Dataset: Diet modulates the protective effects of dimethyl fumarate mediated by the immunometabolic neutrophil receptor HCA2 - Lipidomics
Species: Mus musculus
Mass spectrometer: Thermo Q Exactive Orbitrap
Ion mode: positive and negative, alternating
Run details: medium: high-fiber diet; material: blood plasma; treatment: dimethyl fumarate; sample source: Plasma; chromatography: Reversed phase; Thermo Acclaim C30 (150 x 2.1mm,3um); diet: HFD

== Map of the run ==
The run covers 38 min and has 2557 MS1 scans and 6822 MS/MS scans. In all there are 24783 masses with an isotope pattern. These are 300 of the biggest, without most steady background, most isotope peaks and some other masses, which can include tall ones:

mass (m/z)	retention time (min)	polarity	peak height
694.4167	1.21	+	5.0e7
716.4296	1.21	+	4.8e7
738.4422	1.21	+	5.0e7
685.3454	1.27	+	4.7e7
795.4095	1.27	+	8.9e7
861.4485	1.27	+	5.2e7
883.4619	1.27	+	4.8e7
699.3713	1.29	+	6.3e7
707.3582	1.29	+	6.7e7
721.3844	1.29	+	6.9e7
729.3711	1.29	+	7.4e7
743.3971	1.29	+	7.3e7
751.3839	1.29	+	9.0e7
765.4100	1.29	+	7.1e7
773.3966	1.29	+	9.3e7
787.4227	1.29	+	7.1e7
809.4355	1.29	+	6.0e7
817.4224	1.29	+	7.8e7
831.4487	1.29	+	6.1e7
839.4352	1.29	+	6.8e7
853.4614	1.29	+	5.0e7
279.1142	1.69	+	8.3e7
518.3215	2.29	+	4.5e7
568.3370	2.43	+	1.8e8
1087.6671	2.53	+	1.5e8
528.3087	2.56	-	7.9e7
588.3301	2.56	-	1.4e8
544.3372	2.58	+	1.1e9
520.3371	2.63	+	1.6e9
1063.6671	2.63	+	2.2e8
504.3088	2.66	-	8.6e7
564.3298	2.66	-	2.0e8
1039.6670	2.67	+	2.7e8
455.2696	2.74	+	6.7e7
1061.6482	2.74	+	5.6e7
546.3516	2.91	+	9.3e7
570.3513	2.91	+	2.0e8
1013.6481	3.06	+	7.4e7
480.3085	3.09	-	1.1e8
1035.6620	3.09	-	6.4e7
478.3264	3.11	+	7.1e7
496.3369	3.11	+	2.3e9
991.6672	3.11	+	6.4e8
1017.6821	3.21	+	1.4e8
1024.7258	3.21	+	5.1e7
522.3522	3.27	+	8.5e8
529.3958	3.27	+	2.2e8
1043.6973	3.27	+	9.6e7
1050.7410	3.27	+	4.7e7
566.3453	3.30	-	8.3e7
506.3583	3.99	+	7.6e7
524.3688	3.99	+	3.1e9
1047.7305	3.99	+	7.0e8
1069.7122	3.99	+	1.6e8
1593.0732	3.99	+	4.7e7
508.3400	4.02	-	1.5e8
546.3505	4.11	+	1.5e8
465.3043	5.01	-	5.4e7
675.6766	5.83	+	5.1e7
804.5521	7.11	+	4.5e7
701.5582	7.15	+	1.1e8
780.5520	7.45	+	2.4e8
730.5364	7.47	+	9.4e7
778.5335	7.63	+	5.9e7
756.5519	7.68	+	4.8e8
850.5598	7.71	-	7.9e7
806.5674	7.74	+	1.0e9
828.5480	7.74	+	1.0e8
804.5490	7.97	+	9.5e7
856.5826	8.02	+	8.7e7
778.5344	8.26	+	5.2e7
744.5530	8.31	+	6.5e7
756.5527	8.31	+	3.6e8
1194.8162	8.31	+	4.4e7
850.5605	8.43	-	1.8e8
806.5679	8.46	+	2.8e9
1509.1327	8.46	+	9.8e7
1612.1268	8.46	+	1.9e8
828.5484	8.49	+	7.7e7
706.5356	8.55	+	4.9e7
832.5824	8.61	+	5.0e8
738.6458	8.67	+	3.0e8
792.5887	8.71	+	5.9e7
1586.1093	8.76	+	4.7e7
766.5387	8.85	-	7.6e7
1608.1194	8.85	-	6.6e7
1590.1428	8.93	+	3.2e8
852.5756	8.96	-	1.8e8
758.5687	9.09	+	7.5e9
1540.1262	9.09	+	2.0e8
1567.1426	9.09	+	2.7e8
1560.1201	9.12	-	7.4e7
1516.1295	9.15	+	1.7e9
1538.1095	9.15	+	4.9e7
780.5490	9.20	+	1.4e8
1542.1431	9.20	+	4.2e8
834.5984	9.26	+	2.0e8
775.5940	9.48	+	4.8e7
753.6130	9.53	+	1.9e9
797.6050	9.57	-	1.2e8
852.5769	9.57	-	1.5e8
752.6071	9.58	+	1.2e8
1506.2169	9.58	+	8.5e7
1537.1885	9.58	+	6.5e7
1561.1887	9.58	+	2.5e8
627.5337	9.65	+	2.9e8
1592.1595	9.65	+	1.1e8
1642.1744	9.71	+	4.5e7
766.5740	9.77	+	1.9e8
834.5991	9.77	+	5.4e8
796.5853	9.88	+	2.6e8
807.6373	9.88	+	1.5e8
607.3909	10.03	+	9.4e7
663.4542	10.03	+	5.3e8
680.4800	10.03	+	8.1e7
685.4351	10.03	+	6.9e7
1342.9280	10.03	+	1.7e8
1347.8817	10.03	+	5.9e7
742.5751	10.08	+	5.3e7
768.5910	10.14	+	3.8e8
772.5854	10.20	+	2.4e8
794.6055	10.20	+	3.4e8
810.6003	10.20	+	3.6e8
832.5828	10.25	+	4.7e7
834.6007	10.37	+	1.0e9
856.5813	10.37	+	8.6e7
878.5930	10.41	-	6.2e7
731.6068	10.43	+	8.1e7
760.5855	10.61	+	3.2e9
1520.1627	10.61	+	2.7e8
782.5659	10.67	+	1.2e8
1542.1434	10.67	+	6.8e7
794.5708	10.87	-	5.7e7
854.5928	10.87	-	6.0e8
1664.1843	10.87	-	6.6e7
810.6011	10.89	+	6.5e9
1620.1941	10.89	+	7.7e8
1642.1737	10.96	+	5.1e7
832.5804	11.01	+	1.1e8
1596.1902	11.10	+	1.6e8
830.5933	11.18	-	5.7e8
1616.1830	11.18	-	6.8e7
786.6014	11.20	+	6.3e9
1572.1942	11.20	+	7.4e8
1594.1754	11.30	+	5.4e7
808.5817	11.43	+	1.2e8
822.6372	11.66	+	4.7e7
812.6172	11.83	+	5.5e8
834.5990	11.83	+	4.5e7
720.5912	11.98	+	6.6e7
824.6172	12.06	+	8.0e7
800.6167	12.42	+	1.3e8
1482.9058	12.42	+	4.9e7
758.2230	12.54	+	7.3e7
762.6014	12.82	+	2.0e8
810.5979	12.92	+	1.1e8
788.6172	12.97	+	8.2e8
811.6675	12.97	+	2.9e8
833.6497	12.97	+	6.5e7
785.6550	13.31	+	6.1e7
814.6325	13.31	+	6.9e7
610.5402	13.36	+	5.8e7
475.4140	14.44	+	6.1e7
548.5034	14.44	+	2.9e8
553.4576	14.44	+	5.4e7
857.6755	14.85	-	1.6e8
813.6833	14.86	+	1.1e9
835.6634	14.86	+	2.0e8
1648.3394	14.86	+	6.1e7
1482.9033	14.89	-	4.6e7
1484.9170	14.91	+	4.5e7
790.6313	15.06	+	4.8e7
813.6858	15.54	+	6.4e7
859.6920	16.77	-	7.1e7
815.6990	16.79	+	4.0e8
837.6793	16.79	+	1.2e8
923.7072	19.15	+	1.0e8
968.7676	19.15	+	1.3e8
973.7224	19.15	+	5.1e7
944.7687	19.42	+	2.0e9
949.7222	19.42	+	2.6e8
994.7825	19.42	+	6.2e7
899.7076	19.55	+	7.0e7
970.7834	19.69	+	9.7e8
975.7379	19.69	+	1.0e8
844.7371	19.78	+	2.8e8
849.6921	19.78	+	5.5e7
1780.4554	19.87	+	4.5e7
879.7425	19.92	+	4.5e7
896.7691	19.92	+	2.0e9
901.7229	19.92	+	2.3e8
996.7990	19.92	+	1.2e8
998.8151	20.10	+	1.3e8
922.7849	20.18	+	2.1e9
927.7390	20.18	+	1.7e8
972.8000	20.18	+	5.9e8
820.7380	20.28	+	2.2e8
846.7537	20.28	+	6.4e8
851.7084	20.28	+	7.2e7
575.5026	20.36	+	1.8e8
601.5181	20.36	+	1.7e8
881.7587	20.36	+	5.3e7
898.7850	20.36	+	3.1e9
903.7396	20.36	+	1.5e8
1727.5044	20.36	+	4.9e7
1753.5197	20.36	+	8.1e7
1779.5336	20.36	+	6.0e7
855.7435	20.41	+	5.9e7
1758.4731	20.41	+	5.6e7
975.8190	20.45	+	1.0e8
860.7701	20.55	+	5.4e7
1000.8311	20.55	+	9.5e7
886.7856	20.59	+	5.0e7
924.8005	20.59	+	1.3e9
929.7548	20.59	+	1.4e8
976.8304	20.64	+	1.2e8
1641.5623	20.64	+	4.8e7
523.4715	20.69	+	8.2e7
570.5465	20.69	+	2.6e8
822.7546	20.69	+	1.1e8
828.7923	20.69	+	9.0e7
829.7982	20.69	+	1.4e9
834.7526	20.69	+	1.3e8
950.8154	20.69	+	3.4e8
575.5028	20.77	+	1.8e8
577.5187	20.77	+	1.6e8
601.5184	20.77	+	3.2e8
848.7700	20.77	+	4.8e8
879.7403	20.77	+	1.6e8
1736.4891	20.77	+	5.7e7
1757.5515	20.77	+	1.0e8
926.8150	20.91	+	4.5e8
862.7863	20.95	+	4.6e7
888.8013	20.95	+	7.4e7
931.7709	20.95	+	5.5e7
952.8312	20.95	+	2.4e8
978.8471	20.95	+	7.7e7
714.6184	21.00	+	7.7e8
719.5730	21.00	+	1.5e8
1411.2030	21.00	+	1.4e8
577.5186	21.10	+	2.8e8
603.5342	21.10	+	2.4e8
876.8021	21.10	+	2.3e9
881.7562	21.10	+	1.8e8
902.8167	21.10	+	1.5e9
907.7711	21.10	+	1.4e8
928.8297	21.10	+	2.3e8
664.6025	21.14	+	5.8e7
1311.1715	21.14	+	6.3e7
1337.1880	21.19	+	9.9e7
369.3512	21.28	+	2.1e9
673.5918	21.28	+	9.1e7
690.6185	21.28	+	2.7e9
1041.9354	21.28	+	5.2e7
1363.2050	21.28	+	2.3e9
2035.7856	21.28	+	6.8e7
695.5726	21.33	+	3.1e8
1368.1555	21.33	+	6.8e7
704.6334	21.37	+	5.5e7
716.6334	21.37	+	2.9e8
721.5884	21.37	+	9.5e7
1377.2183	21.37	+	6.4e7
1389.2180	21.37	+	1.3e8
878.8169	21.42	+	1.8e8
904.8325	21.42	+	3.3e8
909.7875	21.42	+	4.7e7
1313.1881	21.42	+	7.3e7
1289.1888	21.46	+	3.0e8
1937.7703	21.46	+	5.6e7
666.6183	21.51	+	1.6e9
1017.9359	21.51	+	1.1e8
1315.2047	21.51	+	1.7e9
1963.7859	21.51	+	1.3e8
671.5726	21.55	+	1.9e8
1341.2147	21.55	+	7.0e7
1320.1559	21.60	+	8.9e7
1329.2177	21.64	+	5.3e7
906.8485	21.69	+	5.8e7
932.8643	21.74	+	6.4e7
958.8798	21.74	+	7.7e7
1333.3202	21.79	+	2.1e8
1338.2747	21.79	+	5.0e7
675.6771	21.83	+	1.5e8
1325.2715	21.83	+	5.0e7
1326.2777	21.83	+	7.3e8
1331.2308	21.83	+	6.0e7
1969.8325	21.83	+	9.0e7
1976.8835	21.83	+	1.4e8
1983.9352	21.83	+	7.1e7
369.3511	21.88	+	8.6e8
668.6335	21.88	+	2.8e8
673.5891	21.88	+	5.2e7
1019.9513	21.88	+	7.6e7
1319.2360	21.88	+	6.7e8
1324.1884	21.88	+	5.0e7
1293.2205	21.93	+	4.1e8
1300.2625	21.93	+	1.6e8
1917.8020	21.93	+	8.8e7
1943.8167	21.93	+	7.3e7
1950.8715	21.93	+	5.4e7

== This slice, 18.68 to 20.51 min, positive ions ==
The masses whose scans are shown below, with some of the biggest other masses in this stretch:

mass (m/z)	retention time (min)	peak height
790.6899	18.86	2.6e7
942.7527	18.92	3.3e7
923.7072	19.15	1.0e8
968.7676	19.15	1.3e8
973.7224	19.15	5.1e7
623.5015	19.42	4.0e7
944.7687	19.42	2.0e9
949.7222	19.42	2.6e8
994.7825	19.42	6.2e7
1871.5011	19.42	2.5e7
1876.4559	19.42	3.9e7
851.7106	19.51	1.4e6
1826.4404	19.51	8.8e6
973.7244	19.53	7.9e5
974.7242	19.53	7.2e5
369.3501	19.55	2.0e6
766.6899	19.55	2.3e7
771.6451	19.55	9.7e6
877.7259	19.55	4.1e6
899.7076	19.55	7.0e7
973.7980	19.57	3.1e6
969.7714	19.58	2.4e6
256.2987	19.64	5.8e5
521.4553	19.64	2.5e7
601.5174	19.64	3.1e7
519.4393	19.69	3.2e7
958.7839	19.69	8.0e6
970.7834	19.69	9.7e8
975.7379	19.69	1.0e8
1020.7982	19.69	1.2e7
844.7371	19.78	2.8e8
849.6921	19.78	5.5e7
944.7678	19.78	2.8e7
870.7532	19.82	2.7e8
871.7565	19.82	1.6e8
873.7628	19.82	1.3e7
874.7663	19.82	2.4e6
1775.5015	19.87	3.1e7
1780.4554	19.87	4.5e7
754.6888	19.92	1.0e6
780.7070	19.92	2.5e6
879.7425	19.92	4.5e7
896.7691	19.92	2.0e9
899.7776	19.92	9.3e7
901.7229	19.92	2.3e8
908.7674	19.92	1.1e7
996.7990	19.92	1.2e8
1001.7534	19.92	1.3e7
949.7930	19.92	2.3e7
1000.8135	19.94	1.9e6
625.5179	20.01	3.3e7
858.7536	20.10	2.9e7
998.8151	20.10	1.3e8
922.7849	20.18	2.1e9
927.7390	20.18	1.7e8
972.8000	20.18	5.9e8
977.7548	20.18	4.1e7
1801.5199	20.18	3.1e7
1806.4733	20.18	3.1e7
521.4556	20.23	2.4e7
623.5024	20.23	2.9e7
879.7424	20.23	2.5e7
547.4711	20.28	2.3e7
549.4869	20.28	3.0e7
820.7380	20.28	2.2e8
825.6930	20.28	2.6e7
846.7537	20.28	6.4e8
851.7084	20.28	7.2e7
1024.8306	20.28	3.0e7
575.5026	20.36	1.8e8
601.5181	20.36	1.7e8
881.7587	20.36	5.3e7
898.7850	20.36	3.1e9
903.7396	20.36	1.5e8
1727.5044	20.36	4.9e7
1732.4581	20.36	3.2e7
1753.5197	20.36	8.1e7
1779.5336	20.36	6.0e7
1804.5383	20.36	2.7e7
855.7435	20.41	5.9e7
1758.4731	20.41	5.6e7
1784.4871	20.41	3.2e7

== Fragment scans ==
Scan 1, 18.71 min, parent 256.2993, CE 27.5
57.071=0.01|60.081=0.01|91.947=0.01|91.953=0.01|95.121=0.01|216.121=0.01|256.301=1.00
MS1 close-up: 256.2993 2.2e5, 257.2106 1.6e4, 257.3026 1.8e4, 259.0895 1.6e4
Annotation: Assigned product ions: 60.081 C3H10N+, 57.071 C4H9+. Ion formula C17H38N+; adduct and structure open.

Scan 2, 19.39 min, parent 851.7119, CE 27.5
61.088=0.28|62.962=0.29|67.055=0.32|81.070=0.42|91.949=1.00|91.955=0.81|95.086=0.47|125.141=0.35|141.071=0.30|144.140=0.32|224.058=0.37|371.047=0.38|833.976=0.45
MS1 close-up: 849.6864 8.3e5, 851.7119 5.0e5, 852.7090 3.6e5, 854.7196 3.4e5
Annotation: Ion formula probably C55H95O6+. This ion alone may not settle the call. Much of the strong signal is not assigned to this ion.

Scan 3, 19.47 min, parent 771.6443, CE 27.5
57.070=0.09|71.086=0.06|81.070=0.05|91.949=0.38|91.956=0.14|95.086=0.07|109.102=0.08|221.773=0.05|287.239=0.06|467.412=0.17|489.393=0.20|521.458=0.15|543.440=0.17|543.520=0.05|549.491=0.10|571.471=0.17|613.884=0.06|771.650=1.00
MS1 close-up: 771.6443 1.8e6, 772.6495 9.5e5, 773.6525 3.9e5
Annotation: Ion formula probably C47H88NaO6+. This scan alone may not settle the call.

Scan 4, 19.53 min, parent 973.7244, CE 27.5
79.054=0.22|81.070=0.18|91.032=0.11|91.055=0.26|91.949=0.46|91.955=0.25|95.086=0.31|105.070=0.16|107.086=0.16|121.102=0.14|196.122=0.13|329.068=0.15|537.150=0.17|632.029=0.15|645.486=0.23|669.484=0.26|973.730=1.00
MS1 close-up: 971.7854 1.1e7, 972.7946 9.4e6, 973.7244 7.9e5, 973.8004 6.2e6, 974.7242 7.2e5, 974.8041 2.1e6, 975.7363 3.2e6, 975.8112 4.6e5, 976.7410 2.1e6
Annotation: Ion formula C63H98NaO6+; adduct and structure open. This scan alone may not settle the call. The spectrum may be mixed.

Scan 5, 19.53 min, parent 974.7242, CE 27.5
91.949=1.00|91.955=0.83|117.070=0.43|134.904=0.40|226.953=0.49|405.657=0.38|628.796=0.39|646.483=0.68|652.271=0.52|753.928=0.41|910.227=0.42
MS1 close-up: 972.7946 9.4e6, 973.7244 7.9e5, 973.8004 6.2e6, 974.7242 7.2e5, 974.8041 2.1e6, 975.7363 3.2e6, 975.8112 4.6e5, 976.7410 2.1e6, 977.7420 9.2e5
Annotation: Ion formula probably C63H98NaO6+. The selected precursor is its M+1 isotope peak. The spectrum may be mixed.

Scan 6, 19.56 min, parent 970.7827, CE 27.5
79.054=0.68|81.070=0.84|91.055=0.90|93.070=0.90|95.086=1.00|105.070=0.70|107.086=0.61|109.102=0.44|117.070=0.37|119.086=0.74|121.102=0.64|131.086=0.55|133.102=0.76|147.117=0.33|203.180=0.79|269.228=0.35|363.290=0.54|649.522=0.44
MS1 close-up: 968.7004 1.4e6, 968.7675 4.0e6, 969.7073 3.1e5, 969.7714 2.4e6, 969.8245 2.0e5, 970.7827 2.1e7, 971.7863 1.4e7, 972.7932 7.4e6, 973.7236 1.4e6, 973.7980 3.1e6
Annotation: Ion formula probably C63H102NO6+.

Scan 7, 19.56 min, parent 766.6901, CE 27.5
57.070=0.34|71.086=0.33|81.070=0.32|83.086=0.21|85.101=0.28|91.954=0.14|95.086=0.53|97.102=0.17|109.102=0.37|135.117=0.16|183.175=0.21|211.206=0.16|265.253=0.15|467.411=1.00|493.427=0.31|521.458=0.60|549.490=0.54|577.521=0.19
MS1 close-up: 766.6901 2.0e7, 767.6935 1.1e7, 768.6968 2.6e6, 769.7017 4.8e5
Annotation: Assigned ions: 549.490 C35H65O4+, 521.458 C33H61O4+, 467.411 C29H55O4+, 95.086 C7H11+. triacylglycerol; TG 44:1; C47H88O6; [M+NH4]+.

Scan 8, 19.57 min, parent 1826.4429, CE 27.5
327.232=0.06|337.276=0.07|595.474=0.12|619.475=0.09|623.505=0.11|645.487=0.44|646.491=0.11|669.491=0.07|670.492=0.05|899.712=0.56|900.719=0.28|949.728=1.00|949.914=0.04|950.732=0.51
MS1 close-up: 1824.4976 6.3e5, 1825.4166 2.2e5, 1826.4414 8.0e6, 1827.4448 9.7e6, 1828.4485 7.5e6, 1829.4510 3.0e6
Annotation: Ion formula probably C120H193O12+. This ion alone may not settle the call. Much of the strong signal is not assigned to this ion.

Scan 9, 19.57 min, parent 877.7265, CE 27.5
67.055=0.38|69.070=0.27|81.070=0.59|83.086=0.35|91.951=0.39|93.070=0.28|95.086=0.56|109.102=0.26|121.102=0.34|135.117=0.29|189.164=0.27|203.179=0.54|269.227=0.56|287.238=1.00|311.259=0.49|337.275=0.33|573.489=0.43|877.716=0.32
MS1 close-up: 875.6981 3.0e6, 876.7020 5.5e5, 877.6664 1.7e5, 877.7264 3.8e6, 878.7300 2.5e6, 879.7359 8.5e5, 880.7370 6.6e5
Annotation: Fragments: 287.238 C20H31O+, 81.070 C6H9+. C57H97O6+; most likely C57H96O6 as [M+H]+. No structure assigned.

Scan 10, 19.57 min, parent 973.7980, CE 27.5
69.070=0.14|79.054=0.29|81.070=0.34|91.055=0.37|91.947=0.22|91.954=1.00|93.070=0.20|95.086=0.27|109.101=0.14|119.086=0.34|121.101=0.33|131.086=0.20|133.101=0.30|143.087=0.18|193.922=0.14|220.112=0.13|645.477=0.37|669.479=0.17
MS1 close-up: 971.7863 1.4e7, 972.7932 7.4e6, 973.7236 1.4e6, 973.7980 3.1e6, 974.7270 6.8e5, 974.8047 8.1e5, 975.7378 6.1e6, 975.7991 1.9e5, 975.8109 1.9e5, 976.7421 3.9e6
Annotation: Ion formula probably C62H105N2O6+. This ion alone may not settle the call.

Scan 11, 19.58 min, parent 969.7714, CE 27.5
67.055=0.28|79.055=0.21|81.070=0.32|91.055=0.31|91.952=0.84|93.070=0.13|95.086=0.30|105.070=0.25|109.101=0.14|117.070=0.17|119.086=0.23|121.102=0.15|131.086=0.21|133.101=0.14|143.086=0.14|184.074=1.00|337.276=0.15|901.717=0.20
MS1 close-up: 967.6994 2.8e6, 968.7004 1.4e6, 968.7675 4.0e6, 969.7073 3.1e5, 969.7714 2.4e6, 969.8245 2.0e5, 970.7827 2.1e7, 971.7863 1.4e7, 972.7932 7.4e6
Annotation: Losses from the precursor: C5H8 to 901.717. Small ions: 105.070 C8H9+, 95.086 C7H11+, 91.055 C7H7+, 81.070 C6H9+, 67.055 C5H7+. Often a marker: 91.055 (benzyl or tropylium); isomers are possible.

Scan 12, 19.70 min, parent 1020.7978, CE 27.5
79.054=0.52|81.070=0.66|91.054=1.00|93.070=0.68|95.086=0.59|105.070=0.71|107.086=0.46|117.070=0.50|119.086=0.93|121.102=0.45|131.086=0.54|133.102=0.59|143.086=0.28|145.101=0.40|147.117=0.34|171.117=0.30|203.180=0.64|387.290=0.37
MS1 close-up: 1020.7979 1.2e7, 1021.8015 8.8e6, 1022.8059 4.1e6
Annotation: Assigned product ions: 119.086 C9H11+, 91.054 C7H7+. C67H106NO6+; most likely C67H102O6 as [M+NH4]+. No structure assigned. Class: Glycerolipids.

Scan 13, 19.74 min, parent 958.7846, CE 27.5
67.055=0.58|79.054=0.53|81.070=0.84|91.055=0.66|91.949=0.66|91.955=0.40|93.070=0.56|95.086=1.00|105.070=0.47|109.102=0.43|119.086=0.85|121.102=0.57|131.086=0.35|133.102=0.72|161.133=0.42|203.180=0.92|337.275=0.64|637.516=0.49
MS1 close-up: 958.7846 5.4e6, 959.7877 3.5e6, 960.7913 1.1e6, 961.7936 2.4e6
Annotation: Assigned ions: 203.180 C15H23+, 133.102 C10H13+, 119.086 C9H11+, 95.086 C7H11+, 91.055 C7H7+, 81.070 C6H9+. triacylglycerol; TG 59:10; C62H100O6; [M+NH4]+.

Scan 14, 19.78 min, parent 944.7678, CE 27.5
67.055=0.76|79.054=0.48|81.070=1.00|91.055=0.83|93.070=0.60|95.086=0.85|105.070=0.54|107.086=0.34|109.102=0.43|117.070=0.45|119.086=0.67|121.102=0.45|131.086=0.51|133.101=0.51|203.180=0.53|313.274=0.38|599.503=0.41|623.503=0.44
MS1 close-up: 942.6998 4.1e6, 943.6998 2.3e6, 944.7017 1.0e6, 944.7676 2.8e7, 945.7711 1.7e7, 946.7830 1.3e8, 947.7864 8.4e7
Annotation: Assigned ions: 119.086 C9H11+, 95.086 C7H11+, 93.070 C7H9+, 91.055 C7H7+, 81.070 C6H9+, 67.055 C5H7+. Ion formula probably C61H102NO6+.

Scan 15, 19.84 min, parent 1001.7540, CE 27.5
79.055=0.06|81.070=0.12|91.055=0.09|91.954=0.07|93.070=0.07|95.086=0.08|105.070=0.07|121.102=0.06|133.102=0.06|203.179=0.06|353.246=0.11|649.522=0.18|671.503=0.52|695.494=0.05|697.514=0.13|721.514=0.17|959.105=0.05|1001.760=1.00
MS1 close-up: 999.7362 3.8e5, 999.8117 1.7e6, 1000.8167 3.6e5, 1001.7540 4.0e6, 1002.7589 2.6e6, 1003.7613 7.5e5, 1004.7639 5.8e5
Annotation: Ion formula probably C65H102NaO6+.

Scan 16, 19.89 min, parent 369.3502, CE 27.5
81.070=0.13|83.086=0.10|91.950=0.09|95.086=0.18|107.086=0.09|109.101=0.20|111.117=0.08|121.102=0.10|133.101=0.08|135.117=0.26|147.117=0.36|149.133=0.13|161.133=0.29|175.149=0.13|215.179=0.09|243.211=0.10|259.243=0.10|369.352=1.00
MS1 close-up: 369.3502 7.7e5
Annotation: Ion formula C27H45+; adduct and structure open.

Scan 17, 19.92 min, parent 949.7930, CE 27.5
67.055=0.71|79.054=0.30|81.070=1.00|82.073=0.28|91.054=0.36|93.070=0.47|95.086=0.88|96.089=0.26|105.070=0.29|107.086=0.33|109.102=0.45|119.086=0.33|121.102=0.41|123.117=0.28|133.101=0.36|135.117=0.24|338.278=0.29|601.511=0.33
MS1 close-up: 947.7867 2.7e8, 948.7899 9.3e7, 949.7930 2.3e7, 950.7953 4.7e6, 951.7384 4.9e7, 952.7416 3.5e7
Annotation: Ion formula C60H105N2O6+; adduct and structure open. This ion alone may not settle the call.

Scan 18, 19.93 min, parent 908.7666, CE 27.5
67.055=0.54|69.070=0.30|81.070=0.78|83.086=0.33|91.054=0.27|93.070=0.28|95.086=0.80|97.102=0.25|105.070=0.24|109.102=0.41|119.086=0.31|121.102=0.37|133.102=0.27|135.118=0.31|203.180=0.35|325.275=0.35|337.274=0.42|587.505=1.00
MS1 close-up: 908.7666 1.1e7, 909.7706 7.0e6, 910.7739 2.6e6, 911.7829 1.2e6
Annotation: Peaks explained: 587.505 C38H67O4+, 337.274 C21H37O3+, 109.102 C8H13+, 95.086 C7H11+, 81.070 C6H9+, 67.055 C5H7+. [M+NH4]+ of TG 55:7, C58H98O6 (rule-based lipid annotation).

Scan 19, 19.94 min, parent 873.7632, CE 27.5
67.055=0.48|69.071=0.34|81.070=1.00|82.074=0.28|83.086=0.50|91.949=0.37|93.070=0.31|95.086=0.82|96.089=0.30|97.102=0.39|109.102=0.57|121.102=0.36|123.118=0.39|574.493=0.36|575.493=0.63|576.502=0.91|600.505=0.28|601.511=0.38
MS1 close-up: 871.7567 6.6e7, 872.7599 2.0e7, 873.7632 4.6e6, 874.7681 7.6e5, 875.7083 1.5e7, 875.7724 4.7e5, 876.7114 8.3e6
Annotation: Ion formula C54H101N2O6+; adduct and structure open. This ion alone may not settle the call.

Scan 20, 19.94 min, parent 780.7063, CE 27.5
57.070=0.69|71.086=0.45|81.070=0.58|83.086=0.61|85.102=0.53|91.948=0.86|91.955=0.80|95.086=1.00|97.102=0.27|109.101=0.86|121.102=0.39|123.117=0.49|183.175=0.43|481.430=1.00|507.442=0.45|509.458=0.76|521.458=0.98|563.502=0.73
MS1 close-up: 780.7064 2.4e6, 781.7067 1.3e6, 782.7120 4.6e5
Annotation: Peaks explained: 521.458 C33H61O4+, 481.430 C30H57O4+, 109.101 C8H13+, 95.086 C7H11+. Level 3: TG 45:1 | C48H90O6 | [M+NH4]+.

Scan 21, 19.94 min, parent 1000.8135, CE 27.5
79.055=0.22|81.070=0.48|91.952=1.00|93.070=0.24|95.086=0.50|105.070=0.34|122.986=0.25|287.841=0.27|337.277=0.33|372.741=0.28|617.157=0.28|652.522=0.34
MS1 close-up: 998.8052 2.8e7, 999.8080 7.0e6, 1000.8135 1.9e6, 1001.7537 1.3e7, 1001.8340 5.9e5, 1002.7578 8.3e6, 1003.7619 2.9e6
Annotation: Small ions: 105.070 C8H9+, 95.086 C7H11+, 93.070 C7H9+, 81.070 C6H9+, 79.055 C6H7+.

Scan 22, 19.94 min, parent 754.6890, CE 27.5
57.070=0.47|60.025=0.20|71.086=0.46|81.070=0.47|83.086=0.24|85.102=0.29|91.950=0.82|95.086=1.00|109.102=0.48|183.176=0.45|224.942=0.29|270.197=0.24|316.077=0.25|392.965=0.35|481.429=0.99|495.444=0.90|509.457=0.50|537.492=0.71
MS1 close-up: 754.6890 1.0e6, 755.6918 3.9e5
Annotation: Assigned product ions: 537.492 C34H65O4+, 509.457 C32H61O4+, 495.444 C31H59O4+, 481.429 C30H57O4+, 109.102 C8H13+, 95.086 C7H11+. Ion formula C46H92NO6+; adduct and structure open.

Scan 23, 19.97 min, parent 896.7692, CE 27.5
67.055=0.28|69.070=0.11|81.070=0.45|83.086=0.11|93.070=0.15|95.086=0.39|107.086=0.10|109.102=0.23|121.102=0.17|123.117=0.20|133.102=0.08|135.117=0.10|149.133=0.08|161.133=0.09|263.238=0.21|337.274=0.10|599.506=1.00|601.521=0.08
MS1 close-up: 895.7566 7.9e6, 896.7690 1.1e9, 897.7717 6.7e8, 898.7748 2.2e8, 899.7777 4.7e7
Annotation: Assigned product ions: 599.506 C39H67O4+, 95.086 C7H11+, 81.070 C6H9+. Lipid: TG 54:6 (C57H98O6, [M+NH4]+). Only the total of carbons and double bonds is known.

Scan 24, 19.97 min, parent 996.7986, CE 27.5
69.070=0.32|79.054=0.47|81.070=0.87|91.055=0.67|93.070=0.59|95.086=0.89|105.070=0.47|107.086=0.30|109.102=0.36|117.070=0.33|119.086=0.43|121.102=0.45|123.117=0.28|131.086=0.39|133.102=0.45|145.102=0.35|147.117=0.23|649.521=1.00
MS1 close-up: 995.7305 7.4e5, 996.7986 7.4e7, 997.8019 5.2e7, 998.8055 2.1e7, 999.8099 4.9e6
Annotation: Fragment formulas: 649.521 C43H69O4+, 95.086 C7H11+. Ion formula probably C65H106NO6+.

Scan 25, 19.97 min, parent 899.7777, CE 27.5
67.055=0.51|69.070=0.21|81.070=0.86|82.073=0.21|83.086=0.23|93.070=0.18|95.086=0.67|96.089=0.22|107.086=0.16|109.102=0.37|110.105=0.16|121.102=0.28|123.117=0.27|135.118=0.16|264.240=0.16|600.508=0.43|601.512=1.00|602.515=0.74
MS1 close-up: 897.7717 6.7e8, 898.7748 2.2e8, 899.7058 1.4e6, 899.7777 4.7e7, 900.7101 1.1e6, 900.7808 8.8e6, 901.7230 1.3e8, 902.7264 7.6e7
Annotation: Ion formula C56H103N2O6+; adduct and structure open. This ion alone may not settle the call.

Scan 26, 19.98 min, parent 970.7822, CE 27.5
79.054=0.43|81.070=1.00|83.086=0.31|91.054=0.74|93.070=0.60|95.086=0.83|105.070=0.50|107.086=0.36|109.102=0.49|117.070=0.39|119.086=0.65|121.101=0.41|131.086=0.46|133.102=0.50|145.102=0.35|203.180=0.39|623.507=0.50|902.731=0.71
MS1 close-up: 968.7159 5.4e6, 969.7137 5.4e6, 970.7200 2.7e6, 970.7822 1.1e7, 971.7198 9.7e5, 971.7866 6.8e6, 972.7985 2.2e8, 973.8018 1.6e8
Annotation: Fragments: 95.086 C7H11+, 91.054 C7H7+, 81.070 C6H9+. Ion formula C63H104NO6+; adduct and structure open. Class: Glycerolipids.

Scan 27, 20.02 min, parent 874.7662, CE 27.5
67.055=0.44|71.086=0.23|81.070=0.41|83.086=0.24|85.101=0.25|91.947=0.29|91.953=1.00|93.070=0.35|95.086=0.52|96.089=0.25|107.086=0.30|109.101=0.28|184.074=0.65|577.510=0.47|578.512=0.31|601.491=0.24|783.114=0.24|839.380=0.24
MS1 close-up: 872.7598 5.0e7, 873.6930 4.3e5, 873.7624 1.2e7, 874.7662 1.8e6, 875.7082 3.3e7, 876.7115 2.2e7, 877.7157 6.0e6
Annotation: Fragment formulas: 184.074 C5H15NO4P+, 95.086 C7H11+. ether phosphatidylcholine; PC O-43:0; C51H104NO7P; [M+H]+. Sum composition; the individual chains are not resolved.

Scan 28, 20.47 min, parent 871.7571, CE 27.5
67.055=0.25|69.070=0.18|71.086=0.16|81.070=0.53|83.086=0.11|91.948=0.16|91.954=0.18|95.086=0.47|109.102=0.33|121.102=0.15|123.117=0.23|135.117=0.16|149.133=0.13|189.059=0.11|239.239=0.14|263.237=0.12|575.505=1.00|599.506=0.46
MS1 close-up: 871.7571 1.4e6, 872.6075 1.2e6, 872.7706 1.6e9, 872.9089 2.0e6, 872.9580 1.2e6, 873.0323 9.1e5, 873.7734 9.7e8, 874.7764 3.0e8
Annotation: Ion formula probably C55H100NO6+.

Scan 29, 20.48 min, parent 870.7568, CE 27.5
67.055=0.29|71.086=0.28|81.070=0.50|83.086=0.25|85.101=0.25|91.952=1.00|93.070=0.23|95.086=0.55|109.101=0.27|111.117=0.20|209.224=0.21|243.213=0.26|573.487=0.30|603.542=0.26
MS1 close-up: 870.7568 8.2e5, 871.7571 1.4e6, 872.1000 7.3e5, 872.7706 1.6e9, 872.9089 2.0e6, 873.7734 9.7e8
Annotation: Small ions: 95.086 C7H11+, 83.086 C6H11+, 81.070 C6H9+, 71.086 C5H11+, 67.055 C5H7+.

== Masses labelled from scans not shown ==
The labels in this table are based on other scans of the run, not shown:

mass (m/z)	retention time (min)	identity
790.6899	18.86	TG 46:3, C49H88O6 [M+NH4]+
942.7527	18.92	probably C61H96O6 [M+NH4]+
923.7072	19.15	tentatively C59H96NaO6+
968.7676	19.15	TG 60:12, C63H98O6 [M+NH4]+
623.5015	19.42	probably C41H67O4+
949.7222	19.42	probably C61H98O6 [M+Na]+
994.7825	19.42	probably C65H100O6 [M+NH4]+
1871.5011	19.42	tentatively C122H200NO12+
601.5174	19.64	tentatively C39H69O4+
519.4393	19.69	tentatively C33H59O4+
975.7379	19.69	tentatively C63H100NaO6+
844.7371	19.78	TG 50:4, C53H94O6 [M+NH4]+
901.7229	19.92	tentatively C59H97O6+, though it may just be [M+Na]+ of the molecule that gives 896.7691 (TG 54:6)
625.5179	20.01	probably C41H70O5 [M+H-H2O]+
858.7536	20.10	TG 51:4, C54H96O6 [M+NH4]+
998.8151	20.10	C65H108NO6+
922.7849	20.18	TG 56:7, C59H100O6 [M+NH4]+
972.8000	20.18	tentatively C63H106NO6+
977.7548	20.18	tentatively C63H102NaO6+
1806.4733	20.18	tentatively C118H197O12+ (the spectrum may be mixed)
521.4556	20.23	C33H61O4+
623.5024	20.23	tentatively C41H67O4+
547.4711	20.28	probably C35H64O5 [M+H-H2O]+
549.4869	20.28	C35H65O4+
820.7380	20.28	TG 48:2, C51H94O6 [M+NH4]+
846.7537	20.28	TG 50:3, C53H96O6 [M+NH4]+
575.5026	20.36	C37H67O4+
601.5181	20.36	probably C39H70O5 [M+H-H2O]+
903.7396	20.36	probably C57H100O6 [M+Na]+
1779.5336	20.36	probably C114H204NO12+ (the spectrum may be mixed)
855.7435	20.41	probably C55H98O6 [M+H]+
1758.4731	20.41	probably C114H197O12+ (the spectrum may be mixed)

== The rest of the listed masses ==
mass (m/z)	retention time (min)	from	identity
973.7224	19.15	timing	probably [M+Na]+ of the molecule that gives 968.7676 (TG 60:12)
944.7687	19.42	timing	probably [M+NH4]+ of the molecule that gives 949.7222 (C61H98O6)
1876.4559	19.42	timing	probably [2M+Na]+ of the molecule that gives 949.7222 (C61H98O6)
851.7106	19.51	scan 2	tentatively C55H95O6+ (the spectrum may be mixed)
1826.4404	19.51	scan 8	tentatively C120H193O12+ (the spectrum may be mixed)
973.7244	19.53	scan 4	probably C63H98NaO6+ (the spectrum may be mixed)
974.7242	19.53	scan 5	perhaps an isotope peak of C63H98NaO6+
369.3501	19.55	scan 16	C27H45+
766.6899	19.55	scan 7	TG 44:1, C47H88O6 [M+NH4]+
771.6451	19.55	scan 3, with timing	probably [M+Na]+ of the molecule that gives 766.6899 (TG 44:1)
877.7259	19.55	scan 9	probably C57H96O6 [M+H]+
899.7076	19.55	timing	probably [M+Na]+ of the molecule that gives 877.7259 (C57H96O6)
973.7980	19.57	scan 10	tentatively C62H105N2O6+
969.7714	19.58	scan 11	unknown
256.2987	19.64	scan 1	probably C17H38N+
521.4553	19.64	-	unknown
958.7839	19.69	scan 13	TG 59:10, C62H100O6 [M+NH4]+
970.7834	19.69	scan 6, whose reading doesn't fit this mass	unknown
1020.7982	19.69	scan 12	probably C67H102O6 [M+NH4]+
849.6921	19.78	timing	probably [M+Na]+ of the molecule that gives 844.7371 (TG 50:4)
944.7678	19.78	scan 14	tentatively C61H102NO6+
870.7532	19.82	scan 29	unknown
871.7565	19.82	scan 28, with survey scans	probably an isotope peak of 870.7532
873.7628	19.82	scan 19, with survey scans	probably an isotope peak of 870.7532, and not the ion that its scan alone suggests
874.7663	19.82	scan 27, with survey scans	probably an isotope peak of 870.7532, and not the ion that its scan alone suggests
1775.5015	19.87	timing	probably [2M+NH4]+ of the molecule that gives 896.7691 (TG 54:6)
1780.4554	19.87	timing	probably [2M+Na]+ of the molecule that gives 896.7691 (TG 54:6)
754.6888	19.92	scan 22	C46H92NO6+
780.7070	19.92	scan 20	TG 45:1, C48H90O6 [M+NH4]+
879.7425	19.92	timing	probably [M+H]+ of the molecule that gives 896.7691 (TG 54:6)
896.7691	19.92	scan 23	TG 54:6, C57H98O6 [M+NH4]+
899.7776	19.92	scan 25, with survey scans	probably an isotope peak of 896.7691, and not the ion that its scan alone suggests
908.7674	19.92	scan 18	TG 55:7, C58H98O6 [M+NH4]+
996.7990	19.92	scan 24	tentatively C65H106NO6+
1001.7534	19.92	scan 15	tentatively C65H102NaO6+
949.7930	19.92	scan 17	probably C60H105N2O6+
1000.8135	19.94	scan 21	unknown
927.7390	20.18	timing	probably [M+Na]+ of the molecule that gives 922.7849 (TG 56:7)
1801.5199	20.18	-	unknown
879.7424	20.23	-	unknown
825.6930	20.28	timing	probably [M+Na]+ of the molecule that gives 820.7380 (TG 48:2)
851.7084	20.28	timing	probably [M+Na]+ of the molecule that gives 846.7537 (TG 50:3)
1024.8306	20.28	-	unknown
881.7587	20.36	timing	probably [M+H]+ of the molecule that gives 903.7396 (C57H100O6)
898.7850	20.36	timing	probably [M+NH4]+ of the molecule that gives 903.7396 (C57H100O6)
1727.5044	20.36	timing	probably [2M+NH4]+ of the molecule that gives 855.7435 (C55H98O6)
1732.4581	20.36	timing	probably [2M+Na]+ of the molecule that gives 855.7435 (C55H98O6)
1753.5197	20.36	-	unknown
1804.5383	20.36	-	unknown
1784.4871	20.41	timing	probably [2M+Na]+ of the molecule that gives 903.7396 (C57H100O6)

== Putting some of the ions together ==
- At 19.15 min, 2 masses probably come from one molecule, TG 60:12 (C63H98O6): 968.7676 [M+NH4]+ and 973.7224 [M+Na]+.
- At 19.42 min, 3 masses probably come from one molecule, C61H98O6: 949.7222 [M+Na]+, 944.7687 [M+NH4]+ and 1876.4559 [2M+Na]+.
- At 19.55 min, 2 masses probably come from one molecule, TG 44:1 (C47H88O6): 766.6899 [M+NH4]+ and 771.6451 [M+Na]+.
- At 19.55 min, 2 masses probably come from one molecule, C57H96O6: 877.7259 [M+H]+ and 899.7076 [M+Na]+.
- At 19.78 min, 2 masses probably come from one molecule, TG 50:4 (C53H94O6): 844.7371 [M+NH4]+ and 849.6921 [M+Na]+.
- At 19.92 min, 4 masses probably come from one molecule, TG 54:6 (C57H98O6): 896.7691 [M+NH4]+, 879.7425 [M+H]+, 1780.4554 [2M+Na]+ and 1775.5015 [2M+NH4]+.
- At 20.18 min, 2 masses probably come from one molecule, TG 56:7 (C59H100O6): 922.7849 [M+NH4]+ and 927.7390 [M+Na]+.
- At 20.28 min, 2 masses probably come from one molecule, TG 50:3 (C53H96O6): 846.7537 [M+NH4]+ and 851.7084 [M+Na]+.
- At 20.28 min, 2 masses probably come from one molecule, TG 48:2 (C51H94O6): 820.7380 [M+NH4]+ and 825.6930 [M+Na]+.
- At 20.36 min, 4 masses probably come from one molecule, C57H100O6: 903.7396 [M+Na]+, 881.7587 [M+H]+, 898.7850 [M+NH4]+ and 1784.4871 [2M+Na]+.
- At 20.41 min, 3 masses probably come from one molecule, C55H98O6: 855.7435 [M+H]+, 1732.4581 [2M+Na]+ and 1727.5044 [2M+NH4]+.